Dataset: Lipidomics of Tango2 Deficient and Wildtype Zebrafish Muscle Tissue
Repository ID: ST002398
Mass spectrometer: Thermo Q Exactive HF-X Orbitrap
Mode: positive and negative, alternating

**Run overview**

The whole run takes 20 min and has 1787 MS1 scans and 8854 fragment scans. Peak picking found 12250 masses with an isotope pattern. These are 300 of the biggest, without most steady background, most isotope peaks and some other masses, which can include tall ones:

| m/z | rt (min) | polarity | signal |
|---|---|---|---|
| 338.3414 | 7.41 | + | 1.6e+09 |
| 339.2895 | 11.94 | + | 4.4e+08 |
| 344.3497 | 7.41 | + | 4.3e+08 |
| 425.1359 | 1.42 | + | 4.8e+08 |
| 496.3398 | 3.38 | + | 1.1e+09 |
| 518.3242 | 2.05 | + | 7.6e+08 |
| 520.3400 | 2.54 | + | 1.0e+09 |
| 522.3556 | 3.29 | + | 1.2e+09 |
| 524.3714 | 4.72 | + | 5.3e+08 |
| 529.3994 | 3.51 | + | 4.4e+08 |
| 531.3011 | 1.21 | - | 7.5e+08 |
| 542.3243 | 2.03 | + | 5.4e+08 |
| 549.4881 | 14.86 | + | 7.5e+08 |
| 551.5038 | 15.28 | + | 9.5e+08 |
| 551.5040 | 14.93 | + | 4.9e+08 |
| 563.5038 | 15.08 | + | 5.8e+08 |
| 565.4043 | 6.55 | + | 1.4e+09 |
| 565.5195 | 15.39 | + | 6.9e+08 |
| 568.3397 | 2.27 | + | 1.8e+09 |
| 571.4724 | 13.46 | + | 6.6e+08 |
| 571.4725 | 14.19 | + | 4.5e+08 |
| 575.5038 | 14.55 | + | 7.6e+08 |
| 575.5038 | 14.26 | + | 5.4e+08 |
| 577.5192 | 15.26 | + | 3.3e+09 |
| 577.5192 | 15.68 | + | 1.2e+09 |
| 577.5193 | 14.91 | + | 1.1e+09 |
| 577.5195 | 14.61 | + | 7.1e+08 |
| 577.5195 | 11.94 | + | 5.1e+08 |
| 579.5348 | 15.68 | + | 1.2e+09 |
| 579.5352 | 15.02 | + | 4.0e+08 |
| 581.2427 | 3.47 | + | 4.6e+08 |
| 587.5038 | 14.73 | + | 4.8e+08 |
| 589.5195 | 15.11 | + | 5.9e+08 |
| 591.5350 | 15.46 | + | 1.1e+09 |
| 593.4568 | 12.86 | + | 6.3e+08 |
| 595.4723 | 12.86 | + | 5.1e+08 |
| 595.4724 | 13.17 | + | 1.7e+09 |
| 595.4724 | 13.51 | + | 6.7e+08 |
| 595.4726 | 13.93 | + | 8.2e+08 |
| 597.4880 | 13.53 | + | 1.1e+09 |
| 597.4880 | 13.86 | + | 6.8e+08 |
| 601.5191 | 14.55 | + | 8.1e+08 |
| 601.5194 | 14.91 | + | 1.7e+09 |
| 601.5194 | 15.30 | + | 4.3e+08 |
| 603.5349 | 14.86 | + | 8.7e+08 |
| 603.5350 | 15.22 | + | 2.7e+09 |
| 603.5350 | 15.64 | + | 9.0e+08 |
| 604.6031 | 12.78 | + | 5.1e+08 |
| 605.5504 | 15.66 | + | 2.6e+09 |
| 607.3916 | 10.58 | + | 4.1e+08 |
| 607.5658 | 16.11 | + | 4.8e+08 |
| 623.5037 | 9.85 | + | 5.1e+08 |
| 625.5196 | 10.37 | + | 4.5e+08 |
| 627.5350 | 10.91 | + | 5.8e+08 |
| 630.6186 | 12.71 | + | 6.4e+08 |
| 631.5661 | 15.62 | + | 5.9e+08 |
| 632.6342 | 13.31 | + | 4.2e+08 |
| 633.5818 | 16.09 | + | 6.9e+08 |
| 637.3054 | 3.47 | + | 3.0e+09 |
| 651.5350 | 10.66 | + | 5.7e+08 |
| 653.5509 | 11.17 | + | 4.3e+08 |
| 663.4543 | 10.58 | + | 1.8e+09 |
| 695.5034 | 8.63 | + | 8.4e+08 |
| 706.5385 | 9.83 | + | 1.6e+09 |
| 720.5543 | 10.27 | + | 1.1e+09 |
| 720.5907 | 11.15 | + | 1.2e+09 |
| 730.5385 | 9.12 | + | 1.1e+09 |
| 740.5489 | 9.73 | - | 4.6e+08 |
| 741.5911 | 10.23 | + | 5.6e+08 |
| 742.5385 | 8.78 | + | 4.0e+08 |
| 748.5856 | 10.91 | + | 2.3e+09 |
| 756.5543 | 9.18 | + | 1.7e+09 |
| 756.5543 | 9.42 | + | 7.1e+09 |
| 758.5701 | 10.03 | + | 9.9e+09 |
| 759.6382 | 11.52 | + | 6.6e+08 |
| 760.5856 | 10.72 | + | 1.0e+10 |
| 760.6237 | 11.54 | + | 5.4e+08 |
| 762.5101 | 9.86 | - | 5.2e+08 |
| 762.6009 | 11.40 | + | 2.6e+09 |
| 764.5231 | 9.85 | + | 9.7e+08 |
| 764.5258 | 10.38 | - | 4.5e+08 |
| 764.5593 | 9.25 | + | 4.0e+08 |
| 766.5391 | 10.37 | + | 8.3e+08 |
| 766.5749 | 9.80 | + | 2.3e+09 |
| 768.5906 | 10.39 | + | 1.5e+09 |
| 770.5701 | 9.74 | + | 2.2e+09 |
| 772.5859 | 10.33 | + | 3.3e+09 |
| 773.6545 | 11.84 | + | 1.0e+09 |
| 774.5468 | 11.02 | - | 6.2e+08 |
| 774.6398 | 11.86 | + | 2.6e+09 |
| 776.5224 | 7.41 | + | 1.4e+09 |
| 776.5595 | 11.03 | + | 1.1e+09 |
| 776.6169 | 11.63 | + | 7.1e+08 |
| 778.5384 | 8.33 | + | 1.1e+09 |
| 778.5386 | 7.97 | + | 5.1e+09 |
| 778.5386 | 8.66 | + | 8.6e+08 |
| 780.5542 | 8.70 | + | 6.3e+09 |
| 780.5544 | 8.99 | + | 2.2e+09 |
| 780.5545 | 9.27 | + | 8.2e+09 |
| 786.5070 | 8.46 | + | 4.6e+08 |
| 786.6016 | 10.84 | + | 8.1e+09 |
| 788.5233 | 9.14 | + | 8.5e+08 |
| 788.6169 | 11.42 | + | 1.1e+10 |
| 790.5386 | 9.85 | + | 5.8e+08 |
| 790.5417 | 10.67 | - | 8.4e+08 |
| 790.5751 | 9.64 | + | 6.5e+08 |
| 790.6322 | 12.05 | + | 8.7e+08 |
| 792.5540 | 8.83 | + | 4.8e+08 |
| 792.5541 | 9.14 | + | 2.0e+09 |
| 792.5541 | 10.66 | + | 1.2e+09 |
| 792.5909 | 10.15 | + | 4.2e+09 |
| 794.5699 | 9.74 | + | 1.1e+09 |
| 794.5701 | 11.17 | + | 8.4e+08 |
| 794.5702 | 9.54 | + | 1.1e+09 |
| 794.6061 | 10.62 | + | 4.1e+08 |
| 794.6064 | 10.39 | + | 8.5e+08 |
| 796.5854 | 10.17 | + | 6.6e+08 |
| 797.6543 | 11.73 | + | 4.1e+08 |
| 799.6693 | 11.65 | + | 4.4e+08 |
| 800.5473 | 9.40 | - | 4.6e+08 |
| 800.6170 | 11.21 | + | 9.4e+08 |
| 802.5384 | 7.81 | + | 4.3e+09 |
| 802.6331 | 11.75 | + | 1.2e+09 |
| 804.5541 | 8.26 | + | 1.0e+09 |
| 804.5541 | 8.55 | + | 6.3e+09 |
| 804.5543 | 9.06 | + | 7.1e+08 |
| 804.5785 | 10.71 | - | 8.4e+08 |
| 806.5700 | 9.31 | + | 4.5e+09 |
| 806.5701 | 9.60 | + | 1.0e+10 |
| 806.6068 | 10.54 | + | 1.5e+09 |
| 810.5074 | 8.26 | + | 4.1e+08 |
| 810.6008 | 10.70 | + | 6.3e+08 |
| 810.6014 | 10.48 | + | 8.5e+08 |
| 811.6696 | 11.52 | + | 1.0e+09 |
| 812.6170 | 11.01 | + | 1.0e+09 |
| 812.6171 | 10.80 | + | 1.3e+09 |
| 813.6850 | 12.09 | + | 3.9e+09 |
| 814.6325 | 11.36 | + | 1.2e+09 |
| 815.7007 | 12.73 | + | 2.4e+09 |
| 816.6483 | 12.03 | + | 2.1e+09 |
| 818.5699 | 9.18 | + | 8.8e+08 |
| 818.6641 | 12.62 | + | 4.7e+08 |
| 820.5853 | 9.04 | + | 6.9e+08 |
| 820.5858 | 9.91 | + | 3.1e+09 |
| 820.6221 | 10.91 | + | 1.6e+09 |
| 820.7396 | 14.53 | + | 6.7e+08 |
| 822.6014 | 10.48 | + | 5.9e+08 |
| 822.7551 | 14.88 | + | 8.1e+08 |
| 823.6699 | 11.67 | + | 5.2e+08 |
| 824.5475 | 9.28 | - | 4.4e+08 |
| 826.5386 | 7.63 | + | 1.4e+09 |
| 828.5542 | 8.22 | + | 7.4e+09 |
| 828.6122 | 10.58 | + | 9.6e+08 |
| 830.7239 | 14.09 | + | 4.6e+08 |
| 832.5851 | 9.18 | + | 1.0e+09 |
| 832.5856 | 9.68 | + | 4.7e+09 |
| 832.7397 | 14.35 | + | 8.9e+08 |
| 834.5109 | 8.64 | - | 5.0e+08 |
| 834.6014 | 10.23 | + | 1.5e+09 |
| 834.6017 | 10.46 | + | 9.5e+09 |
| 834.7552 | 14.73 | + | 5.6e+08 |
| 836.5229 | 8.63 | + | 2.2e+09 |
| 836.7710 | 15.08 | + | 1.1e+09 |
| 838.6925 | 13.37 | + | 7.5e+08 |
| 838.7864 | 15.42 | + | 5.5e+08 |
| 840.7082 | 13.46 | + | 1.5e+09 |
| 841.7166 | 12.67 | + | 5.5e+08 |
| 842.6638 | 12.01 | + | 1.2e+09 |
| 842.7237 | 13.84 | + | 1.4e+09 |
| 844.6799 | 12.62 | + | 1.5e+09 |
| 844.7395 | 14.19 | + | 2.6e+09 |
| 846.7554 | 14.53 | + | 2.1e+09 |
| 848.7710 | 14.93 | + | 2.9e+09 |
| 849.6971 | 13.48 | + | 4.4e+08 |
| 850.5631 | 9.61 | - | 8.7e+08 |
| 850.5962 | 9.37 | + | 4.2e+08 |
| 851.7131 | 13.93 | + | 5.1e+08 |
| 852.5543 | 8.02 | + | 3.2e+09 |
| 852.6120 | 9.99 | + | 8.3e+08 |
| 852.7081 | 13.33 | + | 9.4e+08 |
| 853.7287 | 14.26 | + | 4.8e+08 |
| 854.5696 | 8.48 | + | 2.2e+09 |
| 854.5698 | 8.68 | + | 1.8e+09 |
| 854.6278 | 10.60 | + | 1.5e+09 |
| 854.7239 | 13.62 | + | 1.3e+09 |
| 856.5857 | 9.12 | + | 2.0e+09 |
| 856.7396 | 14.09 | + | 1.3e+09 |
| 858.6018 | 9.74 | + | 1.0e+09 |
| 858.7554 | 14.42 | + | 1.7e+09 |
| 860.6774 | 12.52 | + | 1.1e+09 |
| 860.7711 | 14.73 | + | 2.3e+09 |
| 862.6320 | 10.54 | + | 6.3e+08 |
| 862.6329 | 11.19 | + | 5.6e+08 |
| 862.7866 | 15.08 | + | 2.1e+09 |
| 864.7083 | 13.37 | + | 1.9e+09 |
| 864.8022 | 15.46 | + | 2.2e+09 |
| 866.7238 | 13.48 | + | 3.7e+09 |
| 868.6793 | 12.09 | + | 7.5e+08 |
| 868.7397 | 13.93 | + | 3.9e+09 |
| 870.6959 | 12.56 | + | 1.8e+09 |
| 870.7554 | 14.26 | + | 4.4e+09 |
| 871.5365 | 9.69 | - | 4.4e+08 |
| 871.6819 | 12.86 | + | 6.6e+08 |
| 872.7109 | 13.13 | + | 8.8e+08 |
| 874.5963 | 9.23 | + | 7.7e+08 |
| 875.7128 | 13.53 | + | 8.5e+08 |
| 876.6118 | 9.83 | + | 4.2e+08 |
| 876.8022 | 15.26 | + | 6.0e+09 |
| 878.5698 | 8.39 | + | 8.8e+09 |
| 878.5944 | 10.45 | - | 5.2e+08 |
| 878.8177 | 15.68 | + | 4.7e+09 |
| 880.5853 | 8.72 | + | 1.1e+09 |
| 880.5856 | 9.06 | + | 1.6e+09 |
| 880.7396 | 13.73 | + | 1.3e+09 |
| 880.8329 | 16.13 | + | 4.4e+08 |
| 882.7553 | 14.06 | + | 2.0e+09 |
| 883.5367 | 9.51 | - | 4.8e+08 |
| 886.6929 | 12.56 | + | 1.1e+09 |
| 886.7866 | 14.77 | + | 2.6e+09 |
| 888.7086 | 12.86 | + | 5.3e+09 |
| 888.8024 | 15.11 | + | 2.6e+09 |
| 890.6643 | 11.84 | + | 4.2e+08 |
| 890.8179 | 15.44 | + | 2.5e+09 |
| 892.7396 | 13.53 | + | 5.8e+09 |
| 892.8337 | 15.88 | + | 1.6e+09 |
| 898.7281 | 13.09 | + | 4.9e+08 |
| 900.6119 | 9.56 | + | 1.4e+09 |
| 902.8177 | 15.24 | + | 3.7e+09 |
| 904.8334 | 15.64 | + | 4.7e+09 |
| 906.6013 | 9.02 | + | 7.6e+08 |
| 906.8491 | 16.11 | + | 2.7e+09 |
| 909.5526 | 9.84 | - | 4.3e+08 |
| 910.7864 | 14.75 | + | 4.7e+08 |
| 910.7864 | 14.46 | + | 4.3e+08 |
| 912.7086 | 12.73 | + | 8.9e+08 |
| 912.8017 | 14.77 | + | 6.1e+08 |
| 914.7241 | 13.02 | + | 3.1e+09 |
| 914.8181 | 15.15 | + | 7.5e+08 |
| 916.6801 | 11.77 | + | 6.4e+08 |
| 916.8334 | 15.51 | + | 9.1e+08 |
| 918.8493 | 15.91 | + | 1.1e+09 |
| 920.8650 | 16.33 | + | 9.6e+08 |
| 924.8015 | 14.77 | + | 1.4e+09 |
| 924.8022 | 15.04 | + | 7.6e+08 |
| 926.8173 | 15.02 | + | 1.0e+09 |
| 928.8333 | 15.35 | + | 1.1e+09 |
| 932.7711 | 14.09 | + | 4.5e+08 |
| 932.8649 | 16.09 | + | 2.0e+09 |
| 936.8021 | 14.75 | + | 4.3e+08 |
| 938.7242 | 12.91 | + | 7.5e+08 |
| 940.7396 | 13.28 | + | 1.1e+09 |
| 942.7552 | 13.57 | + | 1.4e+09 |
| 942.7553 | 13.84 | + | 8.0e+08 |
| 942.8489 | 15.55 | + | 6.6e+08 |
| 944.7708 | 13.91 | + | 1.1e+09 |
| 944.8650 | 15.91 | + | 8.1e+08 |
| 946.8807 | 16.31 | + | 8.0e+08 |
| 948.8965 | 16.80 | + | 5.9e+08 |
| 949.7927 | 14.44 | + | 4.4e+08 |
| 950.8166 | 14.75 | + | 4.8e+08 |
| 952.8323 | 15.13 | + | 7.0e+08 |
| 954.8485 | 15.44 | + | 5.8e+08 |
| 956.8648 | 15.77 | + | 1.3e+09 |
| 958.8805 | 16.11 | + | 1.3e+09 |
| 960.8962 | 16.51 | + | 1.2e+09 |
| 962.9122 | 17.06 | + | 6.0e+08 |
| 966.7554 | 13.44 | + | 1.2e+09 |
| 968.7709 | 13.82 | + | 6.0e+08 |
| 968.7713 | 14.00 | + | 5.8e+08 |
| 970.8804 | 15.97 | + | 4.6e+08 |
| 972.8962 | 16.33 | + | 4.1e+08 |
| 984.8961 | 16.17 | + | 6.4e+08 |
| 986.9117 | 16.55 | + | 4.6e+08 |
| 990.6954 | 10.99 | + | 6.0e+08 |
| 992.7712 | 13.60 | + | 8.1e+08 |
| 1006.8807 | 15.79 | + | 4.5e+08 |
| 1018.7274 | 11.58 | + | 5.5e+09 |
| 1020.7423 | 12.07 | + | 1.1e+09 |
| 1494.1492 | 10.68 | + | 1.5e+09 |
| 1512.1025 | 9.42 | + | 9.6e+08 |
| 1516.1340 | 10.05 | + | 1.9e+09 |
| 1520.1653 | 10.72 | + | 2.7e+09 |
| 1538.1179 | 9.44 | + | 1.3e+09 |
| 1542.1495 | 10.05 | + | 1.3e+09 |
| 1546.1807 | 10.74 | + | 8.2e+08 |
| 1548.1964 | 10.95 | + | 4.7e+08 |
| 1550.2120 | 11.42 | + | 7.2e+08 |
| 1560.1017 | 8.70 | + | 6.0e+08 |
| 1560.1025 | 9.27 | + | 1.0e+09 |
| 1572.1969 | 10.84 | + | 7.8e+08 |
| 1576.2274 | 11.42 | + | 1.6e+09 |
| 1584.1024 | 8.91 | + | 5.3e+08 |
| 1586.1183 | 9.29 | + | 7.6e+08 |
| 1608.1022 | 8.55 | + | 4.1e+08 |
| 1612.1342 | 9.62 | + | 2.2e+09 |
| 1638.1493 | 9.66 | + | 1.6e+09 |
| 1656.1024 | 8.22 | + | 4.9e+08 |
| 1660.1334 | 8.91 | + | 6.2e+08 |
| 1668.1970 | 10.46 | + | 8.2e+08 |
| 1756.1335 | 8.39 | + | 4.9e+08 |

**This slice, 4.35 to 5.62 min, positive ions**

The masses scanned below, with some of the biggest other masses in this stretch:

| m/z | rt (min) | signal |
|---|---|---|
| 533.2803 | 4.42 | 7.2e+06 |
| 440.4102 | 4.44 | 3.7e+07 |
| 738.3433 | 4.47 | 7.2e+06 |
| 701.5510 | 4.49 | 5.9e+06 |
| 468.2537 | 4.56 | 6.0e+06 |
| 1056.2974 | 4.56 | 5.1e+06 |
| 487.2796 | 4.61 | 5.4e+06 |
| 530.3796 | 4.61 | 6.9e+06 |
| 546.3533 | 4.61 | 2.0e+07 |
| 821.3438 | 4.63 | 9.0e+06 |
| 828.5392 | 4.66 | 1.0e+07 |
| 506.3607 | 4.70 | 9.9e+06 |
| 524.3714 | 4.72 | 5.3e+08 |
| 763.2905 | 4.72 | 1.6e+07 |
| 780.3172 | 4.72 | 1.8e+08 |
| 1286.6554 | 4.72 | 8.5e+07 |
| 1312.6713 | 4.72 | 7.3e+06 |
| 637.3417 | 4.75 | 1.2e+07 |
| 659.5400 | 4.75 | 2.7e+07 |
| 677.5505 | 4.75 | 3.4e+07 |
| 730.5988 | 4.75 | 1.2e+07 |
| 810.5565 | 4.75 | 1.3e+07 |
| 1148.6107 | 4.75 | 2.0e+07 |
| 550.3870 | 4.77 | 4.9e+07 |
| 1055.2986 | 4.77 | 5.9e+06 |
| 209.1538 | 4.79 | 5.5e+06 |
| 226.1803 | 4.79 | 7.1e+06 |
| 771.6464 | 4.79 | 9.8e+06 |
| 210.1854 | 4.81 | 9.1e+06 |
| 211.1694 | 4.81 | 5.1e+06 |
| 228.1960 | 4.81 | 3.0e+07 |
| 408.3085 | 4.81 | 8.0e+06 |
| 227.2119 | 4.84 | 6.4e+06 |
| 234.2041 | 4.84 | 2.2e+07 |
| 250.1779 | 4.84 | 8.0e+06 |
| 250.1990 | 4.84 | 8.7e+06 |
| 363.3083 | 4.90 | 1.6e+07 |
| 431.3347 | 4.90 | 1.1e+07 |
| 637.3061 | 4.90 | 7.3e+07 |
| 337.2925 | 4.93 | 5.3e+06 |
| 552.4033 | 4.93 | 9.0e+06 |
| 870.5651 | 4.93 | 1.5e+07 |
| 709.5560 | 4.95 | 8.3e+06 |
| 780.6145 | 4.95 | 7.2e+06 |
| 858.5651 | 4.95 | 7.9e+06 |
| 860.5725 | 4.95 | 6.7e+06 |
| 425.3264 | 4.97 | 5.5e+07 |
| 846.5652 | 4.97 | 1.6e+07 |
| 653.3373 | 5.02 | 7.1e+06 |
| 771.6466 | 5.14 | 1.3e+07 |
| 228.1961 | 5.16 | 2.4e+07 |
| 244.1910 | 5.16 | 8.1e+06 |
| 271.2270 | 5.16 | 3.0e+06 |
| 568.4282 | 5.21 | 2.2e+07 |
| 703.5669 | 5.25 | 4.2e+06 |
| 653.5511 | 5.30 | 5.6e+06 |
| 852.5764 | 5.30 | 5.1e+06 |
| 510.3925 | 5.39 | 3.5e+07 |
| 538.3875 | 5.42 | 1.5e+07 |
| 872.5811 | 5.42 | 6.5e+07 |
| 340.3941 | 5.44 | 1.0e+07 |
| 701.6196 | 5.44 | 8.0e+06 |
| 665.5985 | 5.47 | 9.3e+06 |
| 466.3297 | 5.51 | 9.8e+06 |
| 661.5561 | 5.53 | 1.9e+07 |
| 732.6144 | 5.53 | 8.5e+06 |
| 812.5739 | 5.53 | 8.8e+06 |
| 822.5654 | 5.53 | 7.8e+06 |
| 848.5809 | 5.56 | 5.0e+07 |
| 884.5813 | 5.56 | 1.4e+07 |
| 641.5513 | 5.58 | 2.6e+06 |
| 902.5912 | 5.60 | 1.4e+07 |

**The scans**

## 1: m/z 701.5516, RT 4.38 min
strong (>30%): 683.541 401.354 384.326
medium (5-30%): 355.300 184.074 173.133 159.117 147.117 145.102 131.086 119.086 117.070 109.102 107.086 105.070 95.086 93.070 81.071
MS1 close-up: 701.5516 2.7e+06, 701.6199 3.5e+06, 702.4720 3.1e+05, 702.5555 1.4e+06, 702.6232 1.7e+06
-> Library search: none. No confident formula. Fragments with one fitting formula: 173.133 C13H17+, 159.117 C12H15+, 147.117 C11H15+, 145.102 C11H13+, 131.086 C10H11+, 119.086 C9H11+, 117.070 C9H9+, 109.102 C8H13+, 107.086 C8H11+, 105.070 C8H9+, 95.086 C7H11+, 93.070 C7H9+, 81.071 C6H9+. The spectrum may be mixed.

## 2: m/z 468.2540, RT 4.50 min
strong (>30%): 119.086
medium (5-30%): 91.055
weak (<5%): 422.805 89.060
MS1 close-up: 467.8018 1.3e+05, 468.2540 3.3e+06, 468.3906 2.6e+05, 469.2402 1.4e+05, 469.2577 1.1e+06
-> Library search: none. Ranked ion formulas (unconfirmed): C31H34NO3+, score 0.85. Top candidate: [M+H]+ of C31H33NO3. Assuming C31H34NO3+: assigned product ions: 119.086 C9H11+, 91.055 C7H7+.

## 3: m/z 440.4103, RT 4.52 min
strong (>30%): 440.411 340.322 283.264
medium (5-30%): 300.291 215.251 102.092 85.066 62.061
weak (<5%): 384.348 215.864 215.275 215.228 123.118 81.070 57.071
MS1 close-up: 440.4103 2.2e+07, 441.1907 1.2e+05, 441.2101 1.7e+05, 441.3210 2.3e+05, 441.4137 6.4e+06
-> Likely formula C27H53NO3 ([M+H]+, ion C27H54NO3+).
Structure candidates for C27H53NO3 [M+H]+, most likely first: CCCCCCCCCCCCCCCC(=O)OCCN1C(C)(C)CC(O)CC1(C)C (in silico) 0.20; something else 0.80
Fragment ions: 62.061 C2H8NO+; 85.066 C5H9O+; 102.092 C5H12NO+; 123.118 C9H15+; 283.264 C18H35O2+; 300.291 C18H38NO2+; 340.322 C21H42NO2+; 440.411 precursor

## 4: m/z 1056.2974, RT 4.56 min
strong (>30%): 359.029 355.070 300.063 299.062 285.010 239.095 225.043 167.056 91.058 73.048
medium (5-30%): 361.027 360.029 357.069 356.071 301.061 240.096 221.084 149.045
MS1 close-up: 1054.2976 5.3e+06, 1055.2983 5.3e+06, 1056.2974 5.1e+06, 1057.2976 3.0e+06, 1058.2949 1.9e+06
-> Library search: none. No confident formula. Fragments with one fitting formula: 149.045 C5H9O5+.

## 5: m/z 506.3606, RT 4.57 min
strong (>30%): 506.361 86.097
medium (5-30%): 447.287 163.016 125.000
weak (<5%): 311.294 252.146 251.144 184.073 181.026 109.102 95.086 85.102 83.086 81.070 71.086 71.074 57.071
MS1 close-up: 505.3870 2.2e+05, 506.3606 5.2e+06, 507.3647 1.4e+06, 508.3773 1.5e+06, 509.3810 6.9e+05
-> Composition C26H53NO6P+; not identified further.
Fragment ions: 57.071 C4H9+; 71.086 C5H11+; 86.097 C5H12N+; 125.000 C2H6O4P+; 163.016 C5H8O4P+; 181.026 C5H10O5P+; 184.073 C5H15NO4P+; 506.361 precursor

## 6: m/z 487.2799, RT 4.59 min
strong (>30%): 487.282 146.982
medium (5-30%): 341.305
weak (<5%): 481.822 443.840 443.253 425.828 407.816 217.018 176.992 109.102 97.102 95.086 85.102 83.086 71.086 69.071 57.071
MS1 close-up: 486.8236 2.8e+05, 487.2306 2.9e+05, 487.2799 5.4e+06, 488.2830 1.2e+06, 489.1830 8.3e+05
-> Likely formula C23H45O7P ([M+Na]+, ion C23H45NaO7P+).
Structure candidates for C23H45O7P [M+Na]+, most likely first: CCCCCCCCCCCCCCCCCC(=O)OCC(O)COP1(=O)OCCO1 (in silico) 0.19; something else 0.81
Fragment ions: 57.071 C4H9+; 71.086 C5H11+; 85.102 C6H13+; 95.086 C7H11+; 109.102 C8H13+; 146.982 C2H5NaO4P+; 176.992 C3H7NaO5P+; 341.305 C21H41O3+; 487.282 precursor

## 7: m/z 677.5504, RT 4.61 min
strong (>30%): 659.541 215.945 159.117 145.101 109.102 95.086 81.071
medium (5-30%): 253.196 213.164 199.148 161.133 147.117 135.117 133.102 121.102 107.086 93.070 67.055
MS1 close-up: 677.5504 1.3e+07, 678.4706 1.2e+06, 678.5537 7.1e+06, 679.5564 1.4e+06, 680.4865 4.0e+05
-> The ion is best explained as C45H73O4+.
Fragment ions: 67.055 C5H7+; 81.071 C6H9+; 93.070 C7H9+; 95.086 C7H11+; 107.086 C8H11+; 109.102 C8H13+; 121.102 C9H13+; 133.102 C10H13+; 135.117 C10H15+; 145.101 C11H13+; 147.117 C11H15+; 159.117 C12H15+; 161.133 C12H17+; 199.148 C15H19+; 213.164 C16H21+; 253.196 C19H25+; 659.541 C45H71O3+ loss of H2O

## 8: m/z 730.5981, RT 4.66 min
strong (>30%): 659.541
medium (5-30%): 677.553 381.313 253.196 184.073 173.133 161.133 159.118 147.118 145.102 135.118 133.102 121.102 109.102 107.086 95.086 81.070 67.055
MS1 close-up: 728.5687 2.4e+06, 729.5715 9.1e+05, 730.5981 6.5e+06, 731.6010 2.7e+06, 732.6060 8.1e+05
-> Formula C45H76O6 ([M+NH4]+), rings plus double bonds: 8. No structure assigned.
Fragment ions: 67.055 C5H7+; 81.070 C6H9+; 95.086 C7H11+; 107.086 C8H11+; 109.102 C8H13+; 121.102 C9H13+; 133.102 C10H13+; 135.118 C10H15+; 145.102 C11H13+; 147.118 C11H15+; 159.118 C12H15+; 161.133 C12H17+; 173.133 C13H17+; 253.196 C19H25+; 659.541 C45H71O3+; 677.553 C45H73O4+ loss of 2 H2O + NH3

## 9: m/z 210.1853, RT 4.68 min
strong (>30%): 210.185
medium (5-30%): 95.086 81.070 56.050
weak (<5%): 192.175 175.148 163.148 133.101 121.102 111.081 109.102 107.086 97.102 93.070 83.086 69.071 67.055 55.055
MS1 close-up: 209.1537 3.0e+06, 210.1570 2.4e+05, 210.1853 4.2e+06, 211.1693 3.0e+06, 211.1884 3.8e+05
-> Composition C13H24NO+; not identified further.
Fragment ions: 55.055 C4H7+; 56.050 C3H6N+; 67.055 C5H7+; 69.071 C5H9+; 81.070 C6H9+; 83.086 C6H11+; 93.070 C7H9+; 95.086 C7H11+; 97.102 C7H13+; 107.086 C8H11+; 109.102 C8H13+; 111.081 C7H11O+ loss of C6H13N; 121.102 C9H13+ loss of C4H11NO; 133.101 C10H13+; 163.148 C12H19+ loss of CH5NO; 175.148 C13H19+ loss of H2O + NH3; 192.175 C13H22N+ loss of H2O; 210.185 precursor

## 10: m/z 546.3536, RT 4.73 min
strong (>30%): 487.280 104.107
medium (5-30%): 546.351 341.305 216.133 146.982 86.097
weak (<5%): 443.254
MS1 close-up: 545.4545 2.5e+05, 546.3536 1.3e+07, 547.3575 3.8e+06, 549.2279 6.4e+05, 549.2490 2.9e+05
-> Lipid LPC 18:0 (C26H54NO7P, [M+Na]+), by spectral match.
Fragment ions: 86.097 C5H12N+; 104.107 C5H14NO+; 146.982 C2H5NaO4P+; 341.305 C21H41O3+; 487.280 C23H45NaO7P+ loss of C3H9N; 546.351 precursor

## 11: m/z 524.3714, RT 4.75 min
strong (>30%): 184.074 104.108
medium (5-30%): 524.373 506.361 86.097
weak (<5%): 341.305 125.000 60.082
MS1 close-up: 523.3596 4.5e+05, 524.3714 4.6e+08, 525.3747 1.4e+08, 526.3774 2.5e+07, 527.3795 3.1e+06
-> Lipid: LPC 18:0 (C26H54NO7P, [M+H]+). Branching and the place of the chain on the backbone are not determined.
Fragment ions: 86.097 C5H12N+; 104.108 C5H14NO+; 184.074 C5H15NO4P+; 506.361 C26H53NO6P+ loss of H2O; 524.373 precursor

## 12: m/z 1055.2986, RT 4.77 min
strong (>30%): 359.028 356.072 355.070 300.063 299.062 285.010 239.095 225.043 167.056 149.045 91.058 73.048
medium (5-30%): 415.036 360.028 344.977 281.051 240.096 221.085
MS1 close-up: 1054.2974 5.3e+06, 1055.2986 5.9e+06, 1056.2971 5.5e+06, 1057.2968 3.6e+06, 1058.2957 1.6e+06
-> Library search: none. No confident formula. Fragments with one fitting formula: 149.045 C5H9O5+.

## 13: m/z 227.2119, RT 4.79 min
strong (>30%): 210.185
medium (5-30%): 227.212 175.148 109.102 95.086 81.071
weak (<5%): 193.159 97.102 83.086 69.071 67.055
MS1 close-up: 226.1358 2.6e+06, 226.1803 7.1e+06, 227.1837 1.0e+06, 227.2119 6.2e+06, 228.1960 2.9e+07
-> Likely formula C13H26N2O ([M+H]+, ion C13H27N2O+).
Fragment ions: 81.071 C6H9+; 83.086 C6H11+; 95.086 C7H11+; 109.102 C8H13+; 210.185 C13H24NO+ loss of NH3; 227.212 precursor

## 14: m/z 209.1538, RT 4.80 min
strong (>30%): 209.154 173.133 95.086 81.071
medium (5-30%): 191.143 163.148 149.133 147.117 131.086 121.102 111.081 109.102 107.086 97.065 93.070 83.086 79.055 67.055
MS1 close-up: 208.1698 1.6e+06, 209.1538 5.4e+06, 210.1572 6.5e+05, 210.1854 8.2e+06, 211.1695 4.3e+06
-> Composition C13H21O2+; not identified further.
Fragment ions: 67.055 C5H7+; 79.055 C6H7+; 81.071 C6H9+; 83.086 C6H11+; 93.070 C7H9+; 95.086 C7H11+; 97.065 C6H9O+; 107.086 C8H11+; 109.102 C8H13+; 111.081 C7H11O+ loss of C6H10O; 121.102 C9H13+ loss of C4H8O2; 131.086 C10H11+; 147.117 C11H15+ loss of C2H6O2; 149.133 C11H17+ loss of C2H4O2; 163.148 C12H19+ loss of CH2O2; 173.133 C13H17+ loss of 2 H2O; 191.143 C13H19O+ loss of H2O; 209.154 precursor

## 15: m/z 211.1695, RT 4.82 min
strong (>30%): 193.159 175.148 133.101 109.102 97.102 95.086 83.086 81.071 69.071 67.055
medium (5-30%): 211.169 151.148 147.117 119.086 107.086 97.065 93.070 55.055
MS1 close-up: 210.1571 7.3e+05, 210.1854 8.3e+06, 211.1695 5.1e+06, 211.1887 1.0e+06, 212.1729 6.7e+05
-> Composition C13H23O2+; not identified further.
Fragment ions: 55.055 C4H7+; 67.055 C5H7+; 69.071 C5H9+; 81.071 C6H9+; 83.086 C6H11+; 93.070 C7H9+; 95.086 C7H11+; 97.065 C6H9O+; 97.102 C7H13+; 107.086 C8H11+; 109.102 C8H13+; 133.101 C10H13+; 147.117 C11H15+; 151.148 C11H19+ loss of C2H4O2; 175.148 C13H19+ loss of 2 H2O; 193.159 C13H21O+ loss of H2O; 211.169 precursor

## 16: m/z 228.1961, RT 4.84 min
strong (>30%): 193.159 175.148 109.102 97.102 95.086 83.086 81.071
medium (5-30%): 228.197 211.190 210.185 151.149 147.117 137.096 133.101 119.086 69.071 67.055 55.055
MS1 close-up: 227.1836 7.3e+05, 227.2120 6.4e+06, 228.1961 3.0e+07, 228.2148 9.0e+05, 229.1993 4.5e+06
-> Composition C13H26NO2+; not identified further.
Fragment ions: 55.055 C4H7+; 67.055 C5H7+; 69.071 C5H9+; 81.071 C6H9+; 83.086 C6H11+; 95.086 C7H11+; 97.102 C7H13+; 109.102 C8H13+; 119.086 C9H11+; 133.101 C10H13+; 147.117 C11H15+; 151.149 C11H19+ loss of C2H7NO2; 175.148 C13H19+ loss of 2 H2O + NH3; 193.159 C13H21O+ loss of H2O + NH3; 210.185 C13H24NO+ loss of H2O; 228.197 precursor

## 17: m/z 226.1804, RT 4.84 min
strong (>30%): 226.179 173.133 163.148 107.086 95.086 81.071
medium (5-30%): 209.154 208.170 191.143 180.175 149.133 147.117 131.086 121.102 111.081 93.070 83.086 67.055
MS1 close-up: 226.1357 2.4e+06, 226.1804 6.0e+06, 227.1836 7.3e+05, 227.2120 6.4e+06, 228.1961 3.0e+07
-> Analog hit: Brassylic acid | O=C(O)CCCCCCCCCCCC(=O)O | [M+H-H2O]+ | delta -0.9840 | +HN -O. Ion formula C13H24NO2+. Most simply O replaced by NH (such as acid to amide), position undetermined. The formula is firmer than the structure.
Fragment ions: 81.071 C6H9+; 83.086 C6H11+; 93.070 C7H9+; 95.086 C7H11+; 107.086 C8H11+; 111.081 C7H11O+; 121.102 C9H13+; 131.086 C10H11+; 147.117 C11H15+; 149.133 C11H17+ loss of C2H7NO2; 163.148 C12H19+ loss of CH5NO2; 173.133 C13H17+ loss of 2 H2O + NH3; 180.175 C12H22N+ loss of CH2O2; 191.143 C13H19O+ loss of H2O + NH3; 208.170 C13H22NO+ loss of H2O; 209.154 C13H21O2+ loss of NH3; 226.179 precursor

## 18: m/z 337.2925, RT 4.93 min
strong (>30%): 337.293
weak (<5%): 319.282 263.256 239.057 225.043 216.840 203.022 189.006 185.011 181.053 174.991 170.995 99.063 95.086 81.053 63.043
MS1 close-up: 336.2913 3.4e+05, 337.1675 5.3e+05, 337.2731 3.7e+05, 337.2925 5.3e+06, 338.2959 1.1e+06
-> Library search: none. No confident formula. Precursor loses H2O to 319.282. Fragments with one fitting formula: 95.086 C7H11+.

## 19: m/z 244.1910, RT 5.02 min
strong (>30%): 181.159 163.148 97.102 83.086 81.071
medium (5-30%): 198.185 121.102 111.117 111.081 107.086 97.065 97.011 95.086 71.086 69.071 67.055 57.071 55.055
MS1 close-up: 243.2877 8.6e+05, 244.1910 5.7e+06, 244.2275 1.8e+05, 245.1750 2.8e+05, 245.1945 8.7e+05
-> Composition C13H26NO3+; not identified further.
Fragment ions: 55.055 C4H7+; 57.071 C4H9+; 67.055 C5H7+; 69.071 C5H9+; 71.086 C5H11+; 81.071 C6H9+; 83.086 C6H11+; 95.086 C7H11+; 97.065 C6H9O+; 97.102 C7H13+; 107.086 C8H11+; 111.081 C7H11O+; 111.117 C8H15+; 121.102 C9H13+; 163.148 C12H19+; 181.159 C12H21O+ loss of CH5NO2; 198.185 C12H24NO+ loss of CH2O2

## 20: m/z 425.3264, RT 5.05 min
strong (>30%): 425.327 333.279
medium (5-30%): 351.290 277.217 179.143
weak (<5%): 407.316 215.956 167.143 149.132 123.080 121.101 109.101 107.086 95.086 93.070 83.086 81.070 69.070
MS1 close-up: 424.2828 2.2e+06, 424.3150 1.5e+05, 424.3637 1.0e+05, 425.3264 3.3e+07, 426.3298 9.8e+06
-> Likely formula C25H44O5 ([M+H]+, ion C25H45O5+).
Structure candidates for C25H44O5 [M+H]+, most likely first: CCCCCc1oc(CCCCCCCCCCC(=O)OCC(O)CO)c(C)c1C (in silico) 0.16; CCCCCc1oc(CCCCCCCCCCC(=O)OC(CO)CO)c(C)c1C (in silico) 0.05; something else 0.79
Fragment ions: 95.086 C7H11+; 107.086 C8H11+; 179.143 C12H19O+; 277.217 C18H29O2+; 333.279 C22H37O2+ loss of C3H8O3; 351.290 C22H39O3+ loss of C3H6O2; 407.316 C25H43O4+ loss of H2O; 425.327 precursor

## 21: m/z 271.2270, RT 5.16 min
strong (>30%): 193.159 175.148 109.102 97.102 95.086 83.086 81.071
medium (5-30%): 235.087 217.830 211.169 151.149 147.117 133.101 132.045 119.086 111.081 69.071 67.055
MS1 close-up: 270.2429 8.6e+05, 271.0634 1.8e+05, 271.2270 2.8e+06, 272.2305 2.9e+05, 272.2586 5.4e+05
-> Likely formula C16H30O3 ([M+H]+, ion C16H31O3+).
Fragment ions: 67.055 C5H7+; 69.071 C5H9+; 81.071 C6H9+; 83.086 C6H11+; 95.086 C7H11+; 97.102 C7H13+; 109.102 C8H13+; 111.081 C7H11O+; 119.086 C9H11+; 133.101 C10H13+; 147.117 C11H15+; 151.149 C11H19+; 175.148 C13H19+; 193.159 C13H21O+

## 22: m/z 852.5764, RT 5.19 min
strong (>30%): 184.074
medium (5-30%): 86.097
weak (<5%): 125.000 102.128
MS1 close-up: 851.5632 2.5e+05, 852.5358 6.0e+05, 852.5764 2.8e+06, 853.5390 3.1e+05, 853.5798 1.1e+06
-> Composition C47H83NO10P+; not identified further.
Fragment ions: 86.097 C5H12N+; 102.128 C6H16N+; 184.074 C5H15NO4P+

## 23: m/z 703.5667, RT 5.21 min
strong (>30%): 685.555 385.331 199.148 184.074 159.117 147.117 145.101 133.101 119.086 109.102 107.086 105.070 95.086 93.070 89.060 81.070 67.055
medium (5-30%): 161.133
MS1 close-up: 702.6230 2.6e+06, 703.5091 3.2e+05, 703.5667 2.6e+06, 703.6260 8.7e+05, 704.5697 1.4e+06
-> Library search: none. No confident formula. Fragments with one fitting formula: 161.133 C12H17+, 159.117 C12H15+, 147.117 C11H15+, 145.101 C11H13+, 133.101 C10H13+, 119.086 C9H11+, 109.102 C8H13+, 107.086 C8H11+, 105.070 C8H9+, 95.086 C7H11+, 93.070 C7H9+, 89.060 C4H9O2+, 81.070 C6H9+, 67.055 C5H7+. Possible markers: 89.060 (polyethylene glycol unit).

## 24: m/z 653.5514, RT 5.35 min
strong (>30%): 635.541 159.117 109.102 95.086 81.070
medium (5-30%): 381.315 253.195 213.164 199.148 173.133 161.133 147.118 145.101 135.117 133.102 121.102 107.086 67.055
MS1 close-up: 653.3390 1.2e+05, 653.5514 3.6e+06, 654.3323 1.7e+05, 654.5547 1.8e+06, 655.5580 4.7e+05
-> Ion formula probably C43H73O4+.
Fragment ions: 67.055 C5H7+; 81.070 C6H9+; 95.086 C7H11+; 107.086 C8H11+; 109.102 C8H13+; 121.102 C9H13+; 133.102 C10H13+; 135.117 C10H15+; 145.101 C11H13+; 147.118 C11H15+; 159.117 C12H15+; 161.133 C12H17+; 173.133 C13H17+; 199.148 C15H19+; 213.164 C16H21+; 253.195 C19H25+; 635.541 C43H71O3+ loss of H2O

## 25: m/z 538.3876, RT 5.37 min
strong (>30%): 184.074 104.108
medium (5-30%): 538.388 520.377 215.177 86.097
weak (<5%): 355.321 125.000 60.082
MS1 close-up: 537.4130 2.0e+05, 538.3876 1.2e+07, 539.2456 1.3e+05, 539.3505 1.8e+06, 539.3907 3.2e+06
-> Level 3: LPC 19:0 | C27H56NO7P | [M+H]+.
Fragment ions: 86.097 C5H12N+; 104.108 C5H14NO+; 184.074 C5H15NO4P+; 520.377 C27H55NO6P+ loss of H2O; 538.388 precursor

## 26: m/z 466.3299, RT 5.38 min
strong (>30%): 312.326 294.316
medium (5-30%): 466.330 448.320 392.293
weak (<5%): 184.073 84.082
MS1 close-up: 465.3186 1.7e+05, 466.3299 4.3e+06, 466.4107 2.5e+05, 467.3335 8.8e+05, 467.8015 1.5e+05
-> Likely formula C23H48NO6P ([M+H]+, ion C23H49NO6P+).
Fragment ions: 294.316 C20H40N+; 312.326 C20H42NO+; 392.293 C20H43NO4P+ loss of C3H6O2; 448.320 C23H47NO5P+ loss of H2O; 466.330 precursor

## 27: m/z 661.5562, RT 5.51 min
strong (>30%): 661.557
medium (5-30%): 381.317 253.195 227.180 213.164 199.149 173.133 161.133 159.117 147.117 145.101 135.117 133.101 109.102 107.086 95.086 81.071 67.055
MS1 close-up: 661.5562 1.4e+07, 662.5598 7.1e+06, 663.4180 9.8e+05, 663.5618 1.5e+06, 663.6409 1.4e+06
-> Level 4: C45H73O3+.
Fragment ions: 67.055 C5H7+; 81.071 C6H9+; 95.086 C7H11+; 107.086 C8H11+; 109.102 C8H13+; 133.101 C10H13+; 135.117 C10H15+; 145.101 C11H13+; 147.117 C11H15+; 159.117 C12H15+; 161.133 C12H17+; 173.133 C13H17+; 199.149 C15H19+; 213.164 C16H21+; 227.180 C17H23+; 253.195 C19H25+; 381.317 C27H41O+; 661.557 precursor

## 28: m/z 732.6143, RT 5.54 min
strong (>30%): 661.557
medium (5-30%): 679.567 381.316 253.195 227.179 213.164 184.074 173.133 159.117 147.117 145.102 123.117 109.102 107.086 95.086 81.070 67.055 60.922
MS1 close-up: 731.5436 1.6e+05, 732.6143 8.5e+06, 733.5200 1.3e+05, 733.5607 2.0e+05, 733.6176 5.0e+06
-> Ion formula probably C45H82NO6+.
Fragment ions: 67.055 C5H7+; 81.070 C6H9+; 95.086 C7H11+; 107.086 C8H11+; 109.102 C8H13+; 123.117 C9H15+; 145.102 C11H13+; 147.117 C11H15+; 159.117 C12H15+; 173.133 C13H17+; 213.164 C16H21+; 253.195 C19H25+; 381.316 C27H41O+; 661.557 C45H73O3+; 679.567 C45H75O4+ loss of 2 H2O + NH3

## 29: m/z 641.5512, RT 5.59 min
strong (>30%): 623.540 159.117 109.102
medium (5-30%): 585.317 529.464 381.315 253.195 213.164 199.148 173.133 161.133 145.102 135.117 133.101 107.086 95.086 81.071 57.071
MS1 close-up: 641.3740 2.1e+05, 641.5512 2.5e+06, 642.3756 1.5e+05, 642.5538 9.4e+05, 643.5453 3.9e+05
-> Ion formula probably C42H73O4+.
Fragment ions: 57.071 C4H9+; 81.071 C6H9+; 95.086 C7H11+; 107.086 C8H11+; 109.102 C8H13+; 133.101 C10H13+; 135.117 C10H15+; 145.102 C11H13+; 159.117 C12H15+; 161.133 C12H17+; 173.133 C13H17+; 199.148 C15H19+; 213.164 C16H21+; 529.464 C35H61O3+

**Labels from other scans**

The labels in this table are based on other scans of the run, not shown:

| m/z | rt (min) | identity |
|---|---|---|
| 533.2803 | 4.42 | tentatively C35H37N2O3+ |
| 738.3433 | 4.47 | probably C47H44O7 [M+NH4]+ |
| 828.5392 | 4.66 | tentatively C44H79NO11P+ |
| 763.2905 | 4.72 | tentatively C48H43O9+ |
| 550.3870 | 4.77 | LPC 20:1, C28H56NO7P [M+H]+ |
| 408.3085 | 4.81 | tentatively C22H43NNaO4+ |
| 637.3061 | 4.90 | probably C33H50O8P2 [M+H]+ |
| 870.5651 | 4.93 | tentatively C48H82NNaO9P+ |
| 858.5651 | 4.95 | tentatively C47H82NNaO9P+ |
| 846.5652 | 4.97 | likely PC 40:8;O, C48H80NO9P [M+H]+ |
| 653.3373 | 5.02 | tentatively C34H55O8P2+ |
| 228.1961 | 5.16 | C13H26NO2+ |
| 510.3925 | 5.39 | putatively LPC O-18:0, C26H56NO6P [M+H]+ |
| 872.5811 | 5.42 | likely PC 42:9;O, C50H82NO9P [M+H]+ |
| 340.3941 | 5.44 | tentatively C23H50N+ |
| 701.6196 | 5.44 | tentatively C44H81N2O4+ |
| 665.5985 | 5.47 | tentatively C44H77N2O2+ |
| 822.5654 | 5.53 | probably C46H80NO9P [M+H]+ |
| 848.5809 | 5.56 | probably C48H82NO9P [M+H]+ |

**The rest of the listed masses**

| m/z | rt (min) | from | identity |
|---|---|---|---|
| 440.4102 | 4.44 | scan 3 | probably C27H53NO3 [M+H]+ |
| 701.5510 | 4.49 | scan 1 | unlabelled |
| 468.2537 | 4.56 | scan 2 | unlabelled |
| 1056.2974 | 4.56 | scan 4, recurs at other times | unlabelled (perhaps background, or a peak's tail) |
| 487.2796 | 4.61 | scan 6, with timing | C23H45NaO7P+, probably an in-source fragment of the molecule that gives 546.3533 (putatively LPC 18:0) |
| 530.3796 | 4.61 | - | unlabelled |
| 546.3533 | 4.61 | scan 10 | putatively LPC 18:0, C26H54NO7P [M+Na]+ |
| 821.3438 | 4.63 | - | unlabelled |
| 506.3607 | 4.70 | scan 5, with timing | probably [M+H-H2O]+ of the molecule that gives 524.3714 (LPC 18:0) |
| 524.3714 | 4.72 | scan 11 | LPC 18:0, C26H54NO7P [M+H]+ |
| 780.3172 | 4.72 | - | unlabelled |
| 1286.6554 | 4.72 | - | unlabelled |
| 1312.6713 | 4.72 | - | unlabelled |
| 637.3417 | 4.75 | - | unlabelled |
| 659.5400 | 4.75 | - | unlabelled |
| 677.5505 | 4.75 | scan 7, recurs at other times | C45H73O4+ (perhaps background, or a peak's tail) |
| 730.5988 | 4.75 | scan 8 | probably C45H76O6 [M+NH4]+ |
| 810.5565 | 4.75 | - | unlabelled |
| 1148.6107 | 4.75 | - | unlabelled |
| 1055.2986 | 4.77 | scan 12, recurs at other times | unlabelled (perhaps background, or a peak's tail) |
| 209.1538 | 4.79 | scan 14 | C13H21O2+ |
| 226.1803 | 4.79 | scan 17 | C13H24NO2+ |
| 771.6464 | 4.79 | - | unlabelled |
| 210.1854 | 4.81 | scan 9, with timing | probably [M+H-NH3]+ of the molecule that gives 227.2119 (C13H26N2O) |
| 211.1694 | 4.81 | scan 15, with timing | probably [M+H-NH3]+ of the molecule that gives 228.1960 (C13H25NO2) |
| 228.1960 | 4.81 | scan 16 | C13H26NO2+, which with 250.1779 and 211.1694 fits [M+H]+ of C13H25NO2 |
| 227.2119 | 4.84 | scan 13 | probably C13H26N2O [M+H]+ |
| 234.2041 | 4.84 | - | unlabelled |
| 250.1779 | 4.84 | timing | probably [M+Na]+ of the molecule that gives 228.1960 (C13H25NO2) |
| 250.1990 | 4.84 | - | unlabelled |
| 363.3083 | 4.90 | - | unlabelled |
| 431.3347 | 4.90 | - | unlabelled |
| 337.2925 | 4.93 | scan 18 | unlabelled |
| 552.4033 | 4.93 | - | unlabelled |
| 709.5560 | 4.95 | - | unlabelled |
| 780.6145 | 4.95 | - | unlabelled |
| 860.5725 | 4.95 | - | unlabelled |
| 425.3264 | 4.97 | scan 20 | probably C25H44O5 [M+H]+ |
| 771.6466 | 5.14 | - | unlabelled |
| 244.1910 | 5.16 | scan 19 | C13H26NO3+ |
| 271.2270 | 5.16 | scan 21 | probably C16H30O3 [M+H]+ |
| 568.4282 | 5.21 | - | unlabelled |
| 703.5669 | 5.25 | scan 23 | unlabelled |
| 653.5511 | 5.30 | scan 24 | tentatively C43H73O4+ |
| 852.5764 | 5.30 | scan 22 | C47H83NO10P+ |
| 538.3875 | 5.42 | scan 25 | LPC 19:0, C27H56NO7P [M+H]+ |
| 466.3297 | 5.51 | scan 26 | probably C23H48NO6P [M+H]+ |
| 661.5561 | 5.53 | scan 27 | C45H73O3+ |
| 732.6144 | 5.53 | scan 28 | tentatively C45H82NO6+ |
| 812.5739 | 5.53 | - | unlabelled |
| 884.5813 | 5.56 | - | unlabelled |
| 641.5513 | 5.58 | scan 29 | tentatively C42H73O4+ |
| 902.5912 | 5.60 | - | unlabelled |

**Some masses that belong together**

- At 4.61 min, 2 masses probably come from one molecule, putatively LPC 18:0 (C26H54NO7P): 546.3533 [M+Na]+ and 487.2796 fragment.
- At 4.72 min, 2 masses probably come from one molecule, LPC 18:0 (C26H54NO7P): 524.3714 [M+H]+ and 506.3607 [M+H-H2O]+.
- At 4.81 min, 3 masses probably come from one molecule, C13H25NO2: 228.1960 [M+H]+, 250.1779 [M+Na]+ and 211.1694 [M+H-NH3]+.
- At 4.84 min, 2 masses probably come from one molecule, C13H26N2O: 227.2119 [M+H]+ and 210.1854 [M+H-NH3]+.